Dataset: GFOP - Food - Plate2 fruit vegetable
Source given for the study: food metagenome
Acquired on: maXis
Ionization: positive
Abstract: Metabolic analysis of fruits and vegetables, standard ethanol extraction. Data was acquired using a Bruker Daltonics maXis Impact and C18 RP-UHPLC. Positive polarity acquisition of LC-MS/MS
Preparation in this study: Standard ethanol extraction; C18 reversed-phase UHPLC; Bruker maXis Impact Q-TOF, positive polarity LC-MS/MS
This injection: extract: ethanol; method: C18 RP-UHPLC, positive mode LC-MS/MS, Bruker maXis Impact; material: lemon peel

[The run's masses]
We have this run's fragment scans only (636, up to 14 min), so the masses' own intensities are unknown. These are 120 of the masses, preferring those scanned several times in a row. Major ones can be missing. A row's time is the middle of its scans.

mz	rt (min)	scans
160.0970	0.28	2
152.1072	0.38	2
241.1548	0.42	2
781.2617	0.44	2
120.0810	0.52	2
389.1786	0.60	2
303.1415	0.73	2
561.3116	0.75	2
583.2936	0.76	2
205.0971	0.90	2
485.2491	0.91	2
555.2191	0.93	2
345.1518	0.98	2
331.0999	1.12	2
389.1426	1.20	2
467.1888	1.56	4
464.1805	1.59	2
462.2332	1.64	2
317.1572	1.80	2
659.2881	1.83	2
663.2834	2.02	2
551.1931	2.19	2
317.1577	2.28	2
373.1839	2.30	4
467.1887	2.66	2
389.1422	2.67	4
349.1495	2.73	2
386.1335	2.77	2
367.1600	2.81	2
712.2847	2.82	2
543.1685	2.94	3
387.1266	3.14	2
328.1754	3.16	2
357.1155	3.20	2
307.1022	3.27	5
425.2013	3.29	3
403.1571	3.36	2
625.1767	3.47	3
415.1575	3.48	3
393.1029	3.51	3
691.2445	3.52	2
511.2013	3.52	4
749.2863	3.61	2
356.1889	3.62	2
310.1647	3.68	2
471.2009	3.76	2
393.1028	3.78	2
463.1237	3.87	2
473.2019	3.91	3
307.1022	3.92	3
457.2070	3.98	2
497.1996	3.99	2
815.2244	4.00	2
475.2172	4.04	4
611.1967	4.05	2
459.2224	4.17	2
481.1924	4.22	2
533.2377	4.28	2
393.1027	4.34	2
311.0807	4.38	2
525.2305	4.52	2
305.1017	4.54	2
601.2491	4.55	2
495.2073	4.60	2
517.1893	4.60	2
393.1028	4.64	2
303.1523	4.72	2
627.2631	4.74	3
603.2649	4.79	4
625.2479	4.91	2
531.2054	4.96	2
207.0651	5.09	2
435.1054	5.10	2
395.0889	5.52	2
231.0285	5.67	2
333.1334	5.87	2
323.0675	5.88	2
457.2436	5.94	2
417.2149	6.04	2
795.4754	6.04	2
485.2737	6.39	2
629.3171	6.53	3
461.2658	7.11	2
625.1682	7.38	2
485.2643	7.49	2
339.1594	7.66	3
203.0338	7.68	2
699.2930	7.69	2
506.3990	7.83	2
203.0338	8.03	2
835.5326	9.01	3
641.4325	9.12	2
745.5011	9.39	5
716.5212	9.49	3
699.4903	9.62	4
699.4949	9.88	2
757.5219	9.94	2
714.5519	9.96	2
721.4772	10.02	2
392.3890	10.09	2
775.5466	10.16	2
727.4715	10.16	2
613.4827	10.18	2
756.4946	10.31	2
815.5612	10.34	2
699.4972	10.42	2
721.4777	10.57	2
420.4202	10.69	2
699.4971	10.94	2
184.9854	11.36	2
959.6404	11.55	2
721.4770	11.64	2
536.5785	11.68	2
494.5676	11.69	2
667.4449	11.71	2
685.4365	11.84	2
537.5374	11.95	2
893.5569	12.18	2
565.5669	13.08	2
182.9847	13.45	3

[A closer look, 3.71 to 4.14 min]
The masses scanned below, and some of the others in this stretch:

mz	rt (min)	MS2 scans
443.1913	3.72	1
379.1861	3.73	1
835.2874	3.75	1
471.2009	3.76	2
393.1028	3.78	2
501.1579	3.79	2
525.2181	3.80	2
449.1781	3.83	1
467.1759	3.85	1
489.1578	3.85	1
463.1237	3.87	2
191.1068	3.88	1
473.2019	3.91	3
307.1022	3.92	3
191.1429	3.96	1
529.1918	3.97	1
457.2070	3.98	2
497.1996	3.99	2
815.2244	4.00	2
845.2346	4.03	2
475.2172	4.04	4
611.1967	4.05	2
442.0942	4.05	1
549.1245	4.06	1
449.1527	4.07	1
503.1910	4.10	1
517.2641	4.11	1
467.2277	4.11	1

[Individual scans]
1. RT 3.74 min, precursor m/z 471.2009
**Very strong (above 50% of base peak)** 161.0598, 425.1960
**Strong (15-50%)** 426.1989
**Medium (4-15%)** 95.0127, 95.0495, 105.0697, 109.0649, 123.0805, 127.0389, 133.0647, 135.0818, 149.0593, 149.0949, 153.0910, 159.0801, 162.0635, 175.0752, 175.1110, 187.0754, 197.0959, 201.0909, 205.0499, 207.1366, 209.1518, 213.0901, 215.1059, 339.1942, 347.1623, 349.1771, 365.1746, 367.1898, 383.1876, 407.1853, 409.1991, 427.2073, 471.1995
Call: Level 3: C26H30O8 | [M+H]+ | Limonin or isomer | CC1(C)OC2CC(=O)OCC23C1CC(=O)C1(C)C3CCC2(C)C(c3ccoc3)OC(=O)C3OC321.
Peaks:
471.1995 C26H31O8+ precursor
425.1960 C25H29O6+
407.1853 C25H27O5+
367.1898 C23H27O4+
365.1746 C23H25O4+
339.1942 C22H27O3+
215.1059 C14H15O2+
213.0901 C14H13O2+
205.0499 C11H9O4+
201.0909 C13H13O2+
197.0959 C14H13O+
187.0754 C12H11O2+
175.0752 C11H11O2+
161.0598 C10H9O2+
159.0801 C11H11O+
149.0593 C9H9O2+
133.0647 C9H9O+
109.0649 C7H9O+
105.0697 C8H9+
95.0495 C6H7O+
95.0127 C5H3O2+

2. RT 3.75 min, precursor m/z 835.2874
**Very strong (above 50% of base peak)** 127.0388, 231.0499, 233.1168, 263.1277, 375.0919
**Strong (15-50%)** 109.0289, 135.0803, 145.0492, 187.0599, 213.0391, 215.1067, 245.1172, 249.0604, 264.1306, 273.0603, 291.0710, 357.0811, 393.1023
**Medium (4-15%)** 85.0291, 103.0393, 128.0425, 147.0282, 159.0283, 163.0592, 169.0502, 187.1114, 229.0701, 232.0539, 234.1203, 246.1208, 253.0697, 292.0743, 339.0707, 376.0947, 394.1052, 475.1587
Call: Fragments with one fitting formula: 145.0492 C6H9O4+, 135.0803 C9H11O+, 127.0388 C6H7O3+, 103.0393 C4H7O3+. No confident formula. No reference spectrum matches.

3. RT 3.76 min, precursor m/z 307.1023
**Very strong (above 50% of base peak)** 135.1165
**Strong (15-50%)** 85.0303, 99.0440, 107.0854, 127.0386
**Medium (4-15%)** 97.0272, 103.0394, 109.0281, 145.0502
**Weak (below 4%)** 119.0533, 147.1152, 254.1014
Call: Ion formula probably C12H19O9+.
Peaks:
145.0502 C6H9O4+
127.0386 C6H7O3+
109.0281 C6H5O2+
107.0854 C8H11+
103.0394 C4H7O3+
99.0440 C5H7O2+

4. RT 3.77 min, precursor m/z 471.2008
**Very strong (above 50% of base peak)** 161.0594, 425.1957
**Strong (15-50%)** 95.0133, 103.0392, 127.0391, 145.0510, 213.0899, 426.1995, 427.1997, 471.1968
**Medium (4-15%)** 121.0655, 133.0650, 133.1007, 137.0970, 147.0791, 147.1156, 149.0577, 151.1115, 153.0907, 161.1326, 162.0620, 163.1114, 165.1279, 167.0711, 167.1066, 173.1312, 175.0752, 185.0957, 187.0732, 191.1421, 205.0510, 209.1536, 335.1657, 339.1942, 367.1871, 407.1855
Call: Mass differences fit CH2O2 to 425.1957. Fragments with one fitting formula: 167.1066 C10H15O2+, 163.1114 C11H15O+, 161.1326 C12H17+, 151.1115 C10H15O+, 145.0510 C7H5N4+, 133.1007 C10H13+, 127.0391 C6H7O3+, 103.0392 C4H7O3+. No confident formula. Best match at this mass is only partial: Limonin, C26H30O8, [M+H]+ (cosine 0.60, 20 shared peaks).

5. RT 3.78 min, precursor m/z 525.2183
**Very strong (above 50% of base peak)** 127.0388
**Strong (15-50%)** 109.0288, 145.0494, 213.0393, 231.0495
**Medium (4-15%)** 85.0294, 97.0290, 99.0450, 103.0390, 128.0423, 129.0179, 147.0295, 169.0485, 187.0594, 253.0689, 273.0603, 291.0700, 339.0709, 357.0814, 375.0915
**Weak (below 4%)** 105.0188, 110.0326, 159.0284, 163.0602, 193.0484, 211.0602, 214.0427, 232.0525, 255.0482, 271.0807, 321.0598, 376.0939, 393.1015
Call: Ion C22H37O14+, likely [M+H]+ of C22H36O14; structure open.
Peaks:
291.0700 C11H15O9+
273.0603 C11H13O8+
231.0495 C9H11O7+
213.0393 C9H9O6+
187.0594 C8H11O5+
169.0485 C8H9O4+
147.0295 C5H7O5+
145.0494 C6H9O4+
129.0179 C5H5O4+
127.0388 C6H7O3+
109.0288 C6H5O2+
103.0390 C4H7O3+
99.0450 C5H7O2+
97.0290 C5H5O2+

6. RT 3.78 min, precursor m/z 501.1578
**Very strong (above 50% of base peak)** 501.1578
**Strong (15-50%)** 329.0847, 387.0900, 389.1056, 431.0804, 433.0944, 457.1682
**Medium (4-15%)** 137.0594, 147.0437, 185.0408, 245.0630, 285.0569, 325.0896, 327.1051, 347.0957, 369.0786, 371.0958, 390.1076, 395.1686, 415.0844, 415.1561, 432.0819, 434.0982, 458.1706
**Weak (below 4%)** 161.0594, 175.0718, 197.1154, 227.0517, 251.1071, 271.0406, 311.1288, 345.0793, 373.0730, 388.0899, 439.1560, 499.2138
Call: Ion C20H30NaO13+, likely [M+Na]+ of C20H30O13; structure open.
Peaks:
501.1578 C20H30NaO13+ precursor
457.1682 C19H30NaO11+
439.1560 C19H28NaO10+
433.0944 C15H22NaO13+
431.0804 C15H20NaO13+
415.1561 C17H28NaO10+
415.0844 C15H20NaO12+
395.1686 C18H28NaO8+
389.1056 C14H22NaO11+
387.0900 C14H20NaO11+
373.0730 C13H18NaO11+
369.0786 C14H18NaO10+
347.0957 C12H20NaO10+
345.0793 C12H18NaO10+
329.0847 C12H18NaO9+
327.1051 C13H20NaO8+
325.0896 C13H18NaO8+
251.1071 C17H15O2+
245.0630 C8H14NaO7+
227.0517 C8H12NaO6+
197.1154 C9H18NaO3+
161.0594 C10H9O2+
147.0437 C9H7O2+
137.0594 C8H9O2+

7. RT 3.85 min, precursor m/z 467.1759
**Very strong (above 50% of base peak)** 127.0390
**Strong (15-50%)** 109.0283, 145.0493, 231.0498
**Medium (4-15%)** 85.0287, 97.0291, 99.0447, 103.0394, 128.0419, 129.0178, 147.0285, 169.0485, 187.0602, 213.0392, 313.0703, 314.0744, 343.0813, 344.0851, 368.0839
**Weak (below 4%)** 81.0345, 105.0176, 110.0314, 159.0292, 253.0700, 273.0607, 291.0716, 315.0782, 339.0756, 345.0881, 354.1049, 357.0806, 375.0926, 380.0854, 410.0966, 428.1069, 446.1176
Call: Ion C19H31O13+, likely [M+H]+ of C19H30O13; structure open.
Peaks:
231.0498 C9H11O7+
213.0392 C9H9O6+
187.0602 C8H11O5+
169.0485 C8H9O4+
147.0285 C5H7O5+
145.0493 C6H9O4+
129.0178 C5H5O4+
127.0390 C6H7O3+
109.0283 C6H5O2+
103.0394 C4H7O3+
99.0447 C5H7O2+
97.0291 C5H5O2+
85.0287 C4H5O2+

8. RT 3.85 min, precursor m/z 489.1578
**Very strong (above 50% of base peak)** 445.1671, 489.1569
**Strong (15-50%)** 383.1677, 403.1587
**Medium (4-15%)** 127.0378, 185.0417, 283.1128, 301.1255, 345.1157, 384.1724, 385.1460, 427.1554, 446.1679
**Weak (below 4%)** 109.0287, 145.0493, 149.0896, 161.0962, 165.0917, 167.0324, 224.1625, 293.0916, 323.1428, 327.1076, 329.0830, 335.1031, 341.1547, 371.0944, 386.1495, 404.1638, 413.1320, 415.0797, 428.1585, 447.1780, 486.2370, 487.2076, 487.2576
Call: Appears at about the same time as scan 7, and together they fit one molecule, C19H30O13, as [M+H]+ there and [M+Na]+ here. That would make the ion C19H30NaO13+.
Peaks:
489.1569 C19H30NaO13+ precursor
445.1671 C18H30NaO11+
403.1587 C18H27O10+
385.1460 C16H26NaO9+
383.1677 C17H28NaO8+
345.1157 C13H22NaO9+
301.1255 C12H22NaO7+
185.0417 C6H10NaO5+

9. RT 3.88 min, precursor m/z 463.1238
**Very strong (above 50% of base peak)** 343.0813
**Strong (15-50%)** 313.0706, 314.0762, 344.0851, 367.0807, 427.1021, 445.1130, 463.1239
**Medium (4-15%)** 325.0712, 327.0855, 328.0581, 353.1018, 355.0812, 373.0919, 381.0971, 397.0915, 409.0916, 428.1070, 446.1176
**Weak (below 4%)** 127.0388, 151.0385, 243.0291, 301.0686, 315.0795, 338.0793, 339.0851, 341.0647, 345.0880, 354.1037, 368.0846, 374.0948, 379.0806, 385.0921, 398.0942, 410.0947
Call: C22H22O11, [M+H]+: Scoparin or an isomer (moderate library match). OC1C(O)C(CO)OC(c2c(O)cc(O)c3c(=O)cc(-c4ccc(O)c(OC)c4)oc23)C1O Ambiguous: Isoscoparin (COc1cc(-c2cc(=O)c3c(O)c(C4OC(CO)C(O)C(O)C4O)c(O)cc3o2)ccc1O) fits too.
Peaks:
463.1239 C22H23O11+ precursor
445.1130 C22H21O10+
427.1021 C22H19O9+
409.0916 C22H17O8+
397.0915 C21H17O8+
385.0921 C20H17O8+
381.0971 C21H17O7+
379.0806 C21H15O7+
373.0919 C19H17O8+
367.0807 C20H15O7+
355.0812 C19H15O7+
353.1018 C20H17O6+
343.0813 C18H15O7+
325.0712 C18H13O6+
313.0706 C17H13O6+

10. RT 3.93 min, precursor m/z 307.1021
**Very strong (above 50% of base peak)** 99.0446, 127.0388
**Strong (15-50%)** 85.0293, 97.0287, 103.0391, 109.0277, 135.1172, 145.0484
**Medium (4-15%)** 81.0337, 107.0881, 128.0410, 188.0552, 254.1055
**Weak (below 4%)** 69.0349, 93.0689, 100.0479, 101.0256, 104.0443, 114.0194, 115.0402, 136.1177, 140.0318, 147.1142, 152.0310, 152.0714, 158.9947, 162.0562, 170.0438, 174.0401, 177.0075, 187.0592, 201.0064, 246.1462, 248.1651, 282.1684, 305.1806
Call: Ion formula probably C12H19O9+.
Peaks:
145.0484 C6H9O4+
127.0388 C6H7O3+
109.0277 C6H5O2+
103.0391 C4H7O3+
99.0446 C5H7O2+
97.0287 C5H5O2+
85.0293 C4H5O2+
81.0337 C5H5O+

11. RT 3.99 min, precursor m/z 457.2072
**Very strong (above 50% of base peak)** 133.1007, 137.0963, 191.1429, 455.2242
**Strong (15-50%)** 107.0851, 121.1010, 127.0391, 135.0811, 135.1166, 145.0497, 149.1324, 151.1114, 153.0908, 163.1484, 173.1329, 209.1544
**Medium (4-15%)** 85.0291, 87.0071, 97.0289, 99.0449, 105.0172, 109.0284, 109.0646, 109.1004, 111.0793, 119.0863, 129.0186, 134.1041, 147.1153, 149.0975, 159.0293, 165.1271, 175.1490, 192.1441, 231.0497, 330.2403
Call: Ion C22H33O10+, likely [M+H]+ of C22H32O10; structure open.
Peaks:
231.0497 C9H11O7+
209.1544 C13H21O2+
191.1429 C13H19O+
173.1329 C13H17+
165.1271 C11H17O+
163.1484 C12H19+
159.0293 C6H7O5+
153.0908 C9H13O2+
151.1114 C10H15O+
149.1324 C11H17+
145.0497 C6H9O4+
137.0963 C9H13O+
135.1166 C10H15+
135.0811 C9H11O+
133.1007 C10H13+
129.0186 C5H5O4+
127.0391 C6H7O3+
121.1010 C9H13+
119.0863 C9H11+
109.1004 C8H13+
109.0646 C7H9O+
109.0284 C6H5O2+
107.0851 C8H11+
105.0172 C3H5O4+
99.0449 C5H7O2+
97.0289 C5H5O2+
87.0071 C3H3O3+
85.0291 C4H5O2+
Ranked candidates for C22H32O10 [M+H]+:
19% CC1=CC(=O)CC(C)(C)C1C=CC(C)OC1OC(COC(=O)CC(=O)O)C(O)C(O)C1O (in silico)
81% something else

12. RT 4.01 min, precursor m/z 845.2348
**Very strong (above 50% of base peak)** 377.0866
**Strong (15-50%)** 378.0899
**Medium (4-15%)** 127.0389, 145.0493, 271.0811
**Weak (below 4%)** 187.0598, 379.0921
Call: The ion is C36H45O23+.
Peaks:
377.0866 C18H17O9+
271.0811 C12H15O7+
145.0493 C6H9O4+
127.0389 C6H7O3+

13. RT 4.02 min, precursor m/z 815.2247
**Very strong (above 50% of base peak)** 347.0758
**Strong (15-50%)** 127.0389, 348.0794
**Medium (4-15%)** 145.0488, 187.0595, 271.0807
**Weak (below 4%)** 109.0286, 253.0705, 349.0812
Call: The ion is C35H43O22+.
Peaks:
347.0758 C17H15O8+
271.0807 C12H15O7+
187.0595 C8H11O5+
145.0488 C6H9O4+
127.0389 C6H7O3+

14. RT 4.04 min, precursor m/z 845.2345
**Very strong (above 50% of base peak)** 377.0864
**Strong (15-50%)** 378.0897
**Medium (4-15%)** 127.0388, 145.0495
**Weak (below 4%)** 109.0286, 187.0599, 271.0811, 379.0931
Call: The ion is C36H45O23+.
Peaks:
377.0864 C18H17O9+
145.0495 C6H9O4+
127.0388 C6H7O3+

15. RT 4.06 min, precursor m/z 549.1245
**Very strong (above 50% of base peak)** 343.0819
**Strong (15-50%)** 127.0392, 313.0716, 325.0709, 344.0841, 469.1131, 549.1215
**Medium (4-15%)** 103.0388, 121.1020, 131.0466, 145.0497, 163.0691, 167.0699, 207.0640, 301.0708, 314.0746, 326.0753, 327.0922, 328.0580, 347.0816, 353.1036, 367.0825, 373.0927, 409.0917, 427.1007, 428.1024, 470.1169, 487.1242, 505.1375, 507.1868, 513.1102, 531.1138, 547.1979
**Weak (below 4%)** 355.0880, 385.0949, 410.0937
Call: Ion C25H25O14+, likely [M+H]+ of C25H24O14; structure open.
Peaks:
549.1215 C25H25O14+ precursor
531.1138 C25H23O13+
487.1242 C24H23O11+
469.1131 C24H21O10+
427.1007 C22H19O9+
409.0917 C22H17O8+
373.0927 C19H17O8+
343.0819 C18H15O7+
325.0709 C18H13O6+
301.0708 C16H13O6+
207.0640 C11H11O4+
167.0699 C9H11O3+
145.0497 C6H9O4+
127.0392 C6H7O3+
121.1020 C9H13+
103.0388 C4H7O3+

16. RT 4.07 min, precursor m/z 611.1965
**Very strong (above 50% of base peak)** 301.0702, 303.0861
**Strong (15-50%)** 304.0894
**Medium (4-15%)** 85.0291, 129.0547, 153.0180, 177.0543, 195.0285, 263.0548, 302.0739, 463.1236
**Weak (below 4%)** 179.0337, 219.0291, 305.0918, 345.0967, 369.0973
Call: C28H34O15, [M+H]+: Hesperidin or an isomer (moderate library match). COc1ccc(C2CC(=O)c3c(O)cc(OC4OC(COC5OC(C)C(O)C(O)C5O)C(O)C(O)C4O)cc3O2)cc1O The isomer Neohesperidin (COc1ccc(C2CC(=O)c3c(O)cc(OC4OC(CO)C(O)C(O)C4OC4OC(C)C(O)C(O)C4O)cc3O2)cc1O) fits about as well.
Peaks:
369.0973 C20H17O7+
345.0967 C18H17O7+
303.0861 C16H15O6+
301.0702 C16H13O6+
263.0548 C13H11O6+
219.0291 C11H7O5+
195.0285 C9H7O5+
179.0337 C9H7O4+
177.0543 C10H9O3+
153.0180 C7H5O4+
129.0547 C6H9O3+
85.0291 C4H5O2+

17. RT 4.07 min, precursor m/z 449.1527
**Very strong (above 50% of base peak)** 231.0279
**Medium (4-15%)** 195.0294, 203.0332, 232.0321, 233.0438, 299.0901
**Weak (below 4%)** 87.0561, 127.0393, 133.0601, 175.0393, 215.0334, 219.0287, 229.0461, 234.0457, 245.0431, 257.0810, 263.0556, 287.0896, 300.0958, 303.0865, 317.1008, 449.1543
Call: No confident formula. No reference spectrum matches.

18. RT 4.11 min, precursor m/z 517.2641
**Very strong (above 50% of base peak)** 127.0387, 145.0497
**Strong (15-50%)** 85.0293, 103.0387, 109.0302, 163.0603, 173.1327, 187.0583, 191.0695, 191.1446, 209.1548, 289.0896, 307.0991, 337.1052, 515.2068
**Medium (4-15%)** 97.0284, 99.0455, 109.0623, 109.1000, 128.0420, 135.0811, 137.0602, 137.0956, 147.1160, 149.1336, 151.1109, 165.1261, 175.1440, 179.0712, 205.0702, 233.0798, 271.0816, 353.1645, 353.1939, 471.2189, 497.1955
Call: The ion is C25H41O11+.
Peaks:
271.0816 C12H15O7+
233.0798 C13H13O4+
205.0702 C8H13O6+
191.0695 C11H11O3+
173.1327 C13H17+
163.0603 C6H11O5+
151.1109 C10H15O+
147.1160 C11H15+
145.0497 C6H9O4+
137.0956 C9H13O+
137.0602 C8H9O2+
135.0811 C9H11O+
127.0387 C6H7O3+
103.0387 C4H7O3+
97.0284 C5H5O2+
85.0293 C4H5O2+

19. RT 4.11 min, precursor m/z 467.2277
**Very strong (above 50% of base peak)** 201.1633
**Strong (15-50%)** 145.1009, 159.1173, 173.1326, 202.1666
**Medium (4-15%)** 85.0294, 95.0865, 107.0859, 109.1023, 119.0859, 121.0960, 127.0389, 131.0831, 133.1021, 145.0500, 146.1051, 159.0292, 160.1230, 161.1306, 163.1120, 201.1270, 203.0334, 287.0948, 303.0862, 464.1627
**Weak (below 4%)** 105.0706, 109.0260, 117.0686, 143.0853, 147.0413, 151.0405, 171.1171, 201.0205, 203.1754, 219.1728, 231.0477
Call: The ion is C24H35O9+.
Peaks:
203.0334 C11H7O4+
201.1633 C15H21+
201.1270 C14H17O+
173.1326 C13H17+
163.1120 C11H15O+
159.1173 C12H15+
159.0292 C6H7O5+
145.1009 C11H13+
145.0500 C6H9O4+
127.0389 C6H7O3+
119.0859 C9H11+
107.0859 C8H11+

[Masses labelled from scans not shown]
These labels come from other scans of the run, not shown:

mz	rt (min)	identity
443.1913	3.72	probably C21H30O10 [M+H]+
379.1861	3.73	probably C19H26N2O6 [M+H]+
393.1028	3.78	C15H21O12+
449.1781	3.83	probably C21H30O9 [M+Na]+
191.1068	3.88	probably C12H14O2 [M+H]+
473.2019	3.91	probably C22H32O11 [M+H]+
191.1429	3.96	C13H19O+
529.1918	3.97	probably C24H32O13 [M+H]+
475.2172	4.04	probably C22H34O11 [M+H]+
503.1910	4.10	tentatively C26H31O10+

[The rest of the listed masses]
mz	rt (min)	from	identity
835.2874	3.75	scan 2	not assigned
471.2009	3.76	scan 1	tentatively Limonin or an isomer, C26H30O8 [M+H]+
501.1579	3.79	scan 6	probably C20H30O13 [M+Na]+
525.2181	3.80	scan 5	probably C22H36O14 [M+H]+
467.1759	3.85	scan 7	probably C19H30O13 [M+H]+
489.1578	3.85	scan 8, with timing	probably [M+Na]+ of the molecule that gives 467.1759 (C19H30O13)
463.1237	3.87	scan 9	tentatively Scoparin or an isomer, C22H22O11 [M+H]+
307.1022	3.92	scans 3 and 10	tentatively C12H19O9+
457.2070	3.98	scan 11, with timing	probably [M+H-H2O]+ of the molecule that gives 475.2172 (C22H34O11)
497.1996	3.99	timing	probably [M+Na]+ of the molecule that gives 475.2172 (C22H34O11)
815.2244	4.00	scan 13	C35H43O22+
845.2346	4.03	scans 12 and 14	C36H45O23+
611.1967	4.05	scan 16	tentatively Hesperidin or an isomer, C28H34O15 [M+H]+
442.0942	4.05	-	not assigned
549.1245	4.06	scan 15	probably C25H24O14 [M+H]+
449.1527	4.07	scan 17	not assigned
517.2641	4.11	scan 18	C25H41O11+
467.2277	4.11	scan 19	C24H35O9+

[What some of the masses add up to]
- At 3.85 min, 2 masses probably come from one molecule, C19H30O13: 467.1759 [M+H]+ and 489.1578 [M+Na]+.
- At 4.04 min, 3 masses probably come from one molecule, C22H34O11: 475.2172 [M+H]+, 497.1996 [M+Na]+ and 457.2070 [M+H-H2O]+.